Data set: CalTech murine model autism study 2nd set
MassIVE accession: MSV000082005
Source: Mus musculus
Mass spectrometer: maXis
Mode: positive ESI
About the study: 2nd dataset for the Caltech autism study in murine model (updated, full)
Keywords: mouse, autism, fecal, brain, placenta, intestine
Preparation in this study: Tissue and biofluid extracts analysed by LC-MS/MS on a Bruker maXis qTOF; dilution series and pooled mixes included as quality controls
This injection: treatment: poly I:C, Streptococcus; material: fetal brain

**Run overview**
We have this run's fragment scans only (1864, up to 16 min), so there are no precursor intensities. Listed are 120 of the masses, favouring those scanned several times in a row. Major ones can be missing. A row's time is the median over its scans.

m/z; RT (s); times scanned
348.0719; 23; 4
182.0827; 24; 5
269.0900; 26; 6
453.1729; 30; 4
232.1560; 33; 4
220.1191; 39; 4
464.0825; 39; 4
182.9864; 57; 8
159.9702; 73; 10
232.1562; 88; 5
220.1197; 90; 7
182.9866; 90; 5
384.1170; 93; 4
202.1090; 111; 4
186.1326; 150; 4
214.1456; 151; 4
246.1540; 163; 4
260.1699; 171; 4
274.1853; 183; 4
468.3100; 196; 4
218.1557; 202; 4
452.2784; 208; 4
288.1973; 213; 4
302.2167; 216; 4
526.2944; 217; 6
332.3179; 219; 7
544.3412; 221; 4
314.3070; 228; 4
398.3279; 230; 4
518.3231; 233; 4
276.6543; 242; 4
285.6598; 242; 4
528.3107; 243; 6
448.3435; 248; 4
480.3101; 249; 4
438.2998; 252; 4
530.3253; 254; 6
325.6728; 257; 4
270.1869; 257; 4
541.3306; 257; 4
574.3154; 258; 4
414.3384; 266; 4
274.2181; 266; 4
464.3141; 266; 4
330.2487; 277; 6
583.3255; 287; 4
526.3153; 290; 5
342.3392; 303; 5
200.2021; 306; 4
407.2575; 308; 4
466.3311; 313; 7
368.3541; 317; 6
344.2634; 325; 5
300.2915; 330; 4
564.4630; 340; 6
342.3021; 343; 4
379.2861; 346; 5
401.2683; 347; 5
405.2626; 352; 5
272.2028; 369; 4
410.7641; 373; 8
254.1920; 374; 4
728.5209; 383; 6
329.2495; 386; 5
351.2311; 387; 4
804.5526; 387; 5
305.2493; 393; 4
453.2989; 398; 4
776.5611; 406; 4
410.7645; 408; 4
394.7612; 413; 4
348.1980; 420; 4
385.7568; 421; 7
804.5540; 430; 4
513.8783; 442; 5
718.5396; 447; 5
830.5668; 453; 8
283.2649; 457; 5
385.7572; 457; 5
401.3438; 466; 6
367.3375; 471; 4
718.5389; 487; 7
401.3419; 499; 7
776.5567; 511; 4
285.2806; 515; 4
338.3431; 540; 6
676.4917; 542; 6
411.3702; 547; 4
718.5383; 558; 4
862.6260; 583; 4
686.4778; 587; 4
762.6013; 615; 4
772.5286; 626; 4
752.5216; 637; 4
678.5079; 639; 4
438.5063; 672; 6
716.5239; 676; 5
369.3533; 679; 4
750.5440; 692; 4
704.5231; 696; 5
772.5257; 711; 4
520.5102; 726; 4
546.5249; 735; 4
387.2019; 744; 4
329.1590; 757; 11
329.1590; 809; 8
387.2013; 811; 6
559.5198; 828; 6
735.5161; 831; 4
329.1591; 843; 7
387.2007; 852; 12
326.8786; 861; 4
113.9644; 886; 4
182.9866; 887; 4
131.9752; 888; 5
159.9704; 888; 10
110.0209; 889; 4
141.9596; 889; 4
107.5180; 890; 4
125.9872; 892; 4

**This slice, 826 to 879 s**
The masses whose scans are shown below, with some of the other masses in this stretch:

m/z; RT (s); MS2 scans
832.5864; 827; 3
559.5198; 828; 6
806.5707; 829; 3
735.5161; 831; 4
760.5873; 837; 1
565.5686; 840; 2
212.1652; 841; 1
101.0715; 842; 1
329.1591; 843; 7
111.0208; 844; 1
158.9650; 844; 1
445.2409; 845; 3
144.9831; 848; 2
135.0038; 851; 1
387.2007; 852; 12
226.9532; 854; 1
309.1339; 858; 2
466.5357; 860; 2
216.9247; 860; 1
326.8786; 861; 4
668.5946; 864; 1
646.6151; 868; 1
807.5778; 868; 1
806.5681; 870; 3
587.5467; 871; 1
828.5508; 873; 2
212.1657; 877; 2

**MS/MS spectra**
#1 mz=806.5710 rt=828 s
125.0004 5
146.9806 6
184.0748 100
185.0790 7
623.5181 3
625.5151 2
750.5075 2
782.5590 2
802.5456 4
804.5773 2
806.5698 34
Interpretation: Ion C46H81NO8P+, likely [M+H]+ of C46H80NO8P; structure open. A better scan would help confirm this. Confidence 0.88.
Peak formulas, by exact mass: 125.0004 = C2H6O4P+; 184.0748 = C5H15NO4P+; 806.5698 = C46H81NO8P+ (precursor)

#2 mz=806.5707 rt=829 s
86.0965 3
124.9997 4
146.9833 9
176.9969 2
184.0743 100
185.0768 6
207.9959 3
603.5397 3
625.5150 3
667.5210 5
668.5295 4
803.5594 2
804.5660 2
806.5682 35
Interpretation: Ion C46H81NO8P+, likely [M+H]+ of C46H80NO8P; structure open. Confidence 0.90.
Peak formulas, by exact mass: 184.0743 = C5H15NO4P+; 806.5682 = C46H81NO8P+ (precursor)

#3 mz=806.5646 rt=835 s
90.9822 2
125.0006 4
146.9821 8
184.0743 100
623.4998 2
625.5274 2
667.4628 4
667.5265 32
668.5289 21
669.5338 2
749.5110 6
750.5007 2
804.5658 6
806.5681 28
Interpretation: Ion formula probably C46H81NO8P+. Confidence 0.58.
Peak formulas, by exact mass: 184.0743 = C5H15NO4P+; 749.5110 = C43H74O8P+ (loss of C3H7N); 806.5681 = C46H81NO8P+ (precursor)

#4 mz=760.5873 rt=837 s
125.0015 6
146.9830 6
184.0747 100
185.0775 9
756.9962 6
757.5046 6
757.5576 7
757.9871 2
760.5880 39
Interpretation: Likely the lipid PC 34:1 (C42H82NO8P, [M+H]+). A better scan would help confirm this. Confidence 0.78.
Peak formulas, by exact mass: 125.0015 = C2H6O4P+; 184.0747 = C5H15NO4P+; 760.5880 = C42H83NO8P+ (precursor)

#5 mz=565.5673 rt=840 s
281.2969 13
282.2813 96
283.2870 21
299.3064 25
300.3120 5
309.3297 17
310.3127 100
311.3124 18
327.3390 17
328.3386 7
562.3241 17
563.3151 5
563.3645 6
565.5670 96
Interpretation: [M+H]+ of C36H72N2O2; a weak lead is N-[2-(hexadecanoylamino)ethyl]octadecanamide, CCCCCCCCCCCCCCCCCC(=O)NCCNC(=O)CCCCCCCCCCCCCCC or something close to it. Confidence 0.52.
Ranked candidates for C36H72N2O2 [M+H]+: N-[2-(hexadecanoylamino)ethyl]octadecanamide, CCCCCCCCCCCCCCCCCC(=O)NCCNC(=O)CCCCCCCCCCCCCCC (0.42); other (0.58)
Peak formulas, by exact mass: 281.2969 = C18H37N2+; 282.2813 = C18H36NO+; 299.3064 = C18H39N2O+; 309.3297 = C20H41N2+; 310.3127 = C20H40NO+; 327.3390 = C20H43N2O+; 565.5670 = C36H73N2O2+ (precursor)

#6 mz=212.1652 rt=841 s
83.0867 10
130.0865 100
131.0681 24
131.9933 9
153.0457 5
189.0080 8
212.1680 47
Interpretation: [M+H]+ of C12H21NO2; a weak lead is 1-(cyclohexylamino)cyclopentane-1-carboxylic acid, O=C(O)C1(NC2CCCCC2)CCCC1 or something close to it. Confidence 0.67.
Ranked candidates for C12H21NO2 [M+H]+: 1-(cyclohexylamino)cyclopentane-1-carboxylic acid, O=C(O)C1(NC2CCCCC2)CCCC1 (0.29); other (0.71)
Peak formulas, by exact mass: 83.0867 = C6H11+; 130.0865 = C6H12NO2+ (loss of C6H10); 212.1680 = C12H22NO2+ (precursor)

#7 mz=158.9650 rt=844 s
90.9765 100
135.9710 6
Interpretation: Reads as salt cluster ion. A better scan would help confirm this. Confidence 0.94.

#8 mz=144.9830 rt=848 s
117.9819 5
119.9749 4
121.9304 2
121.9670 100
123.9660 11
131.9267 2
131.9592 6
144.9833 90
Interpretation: Reads as inorganic or metal-containing ion. Confidence 0.80.

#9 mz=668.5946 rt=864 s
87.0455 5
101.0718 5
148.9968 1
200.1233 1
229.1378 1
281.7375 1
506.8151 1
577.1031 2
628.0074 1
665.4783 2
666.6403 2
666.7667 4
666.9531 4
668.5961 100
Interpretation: Ion formula C42H79NNaO3+; adduct and structure open. This ion alone may not settle the call.

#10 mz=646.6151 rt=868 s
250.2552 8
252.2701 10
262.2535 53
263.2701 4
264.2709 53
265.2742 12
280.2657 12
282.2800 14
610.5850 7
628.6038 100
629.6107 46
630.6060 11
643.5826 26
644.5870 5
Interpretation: [M+H]+ of Cer 42:3;O2, C42H79NO3 (rule-based lipid annotation).
Peak formulas, by exact mass: 250.2552 = C17H32N+; 252.2701 = C17H34N+; 262.2535 = C18H32N+; 264.2709 = C18H34N+; 280.2657 = C18H34NO+; 282.2800 = C18H36NO+; 628.6038 = C42H78NO2+ (loss of H2O)

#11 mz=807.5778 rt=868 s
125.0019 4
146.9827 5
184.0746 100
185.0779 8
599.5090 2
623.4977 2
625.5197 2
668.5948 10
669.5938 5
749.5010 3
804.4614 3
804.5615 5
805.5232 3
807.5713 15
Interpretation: Likely the lipid PC 38:6 (C46H80NO8P, [M+H]+). What was isolated is the M+1 isotope of that ion. Confidence 0.78.

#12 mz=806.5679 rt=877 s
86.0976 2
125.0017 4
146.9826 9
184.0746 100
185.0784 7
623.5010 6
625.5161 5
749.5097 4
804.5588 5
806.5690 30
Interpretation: Ion C46H81NO8P+, likely [M+H]+ of C46H80NO8P; structure open. Confidence 0.93.
Peak formulas, by exact mass: 125.0017 = C2H6O4P+; 184.0746 = C5H15NO4P+; 806.5690 = C46H81NO8P+ (precursor)

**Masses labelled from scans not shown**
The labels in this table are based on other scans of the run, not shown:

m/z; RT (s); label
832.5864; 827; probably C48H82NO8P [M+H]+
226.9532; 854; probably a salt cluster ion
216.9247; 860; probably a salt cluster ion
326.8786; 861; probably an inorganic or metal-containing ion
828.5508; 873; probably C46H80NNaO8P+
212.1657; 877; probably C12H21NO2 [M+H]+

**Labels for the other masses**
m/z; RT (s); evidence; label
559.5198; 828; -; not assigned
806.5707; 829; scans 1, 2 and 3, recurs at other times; probably C46H80NO8P [M+H]+ (perhaps background, or a peak's tail)
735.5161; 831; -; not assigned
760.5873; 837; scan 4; likely PC 34:1, C42H82NO8P [M+H]+
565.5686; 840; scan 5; tentatively N-[2-(hexadecanoylamino)ethyl]octadecanamide or an isomer, C36H72N2O2 [M+H]+, usually a lab contaminant
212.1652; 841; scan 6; tentatively 1-(cyclohexylamino)cyclopentane-1-carboxylic acid or an isomer, C12H21NO2 [M+H]+
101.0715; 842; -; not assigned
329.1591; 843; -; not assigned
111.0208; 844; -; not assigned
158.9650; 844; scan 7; probably a salt cluster ion
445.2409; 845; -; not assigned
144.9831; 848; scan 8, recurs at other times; probably an inorganic or metal-containing ion (perhaps background, or a peak's tail)
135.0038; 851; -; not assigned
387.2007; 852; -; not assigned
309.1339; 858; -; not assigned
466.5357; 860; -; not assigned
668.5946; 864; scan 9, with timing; probably [M+Na]+ of the molecule that gives 646.6151 (Cer 42:3;O2)
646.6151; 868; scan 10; Cer 42:3;O2, C42H79NO3 [M+H]+
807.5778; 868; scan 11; perhaps an isotope peak of C46H81NO8P+
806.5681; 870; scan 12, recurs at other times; probably C46H80NO8P [M+H]+ (perhaps background, or a peak's tail)
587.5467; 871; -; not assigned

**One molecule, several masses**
- At 868 s, 2 masses probably come from one molecule, Cer 42:3;O2 (C42H79NO3): 646.6151 [M+H]+ and 668.5946 [M+Na]+.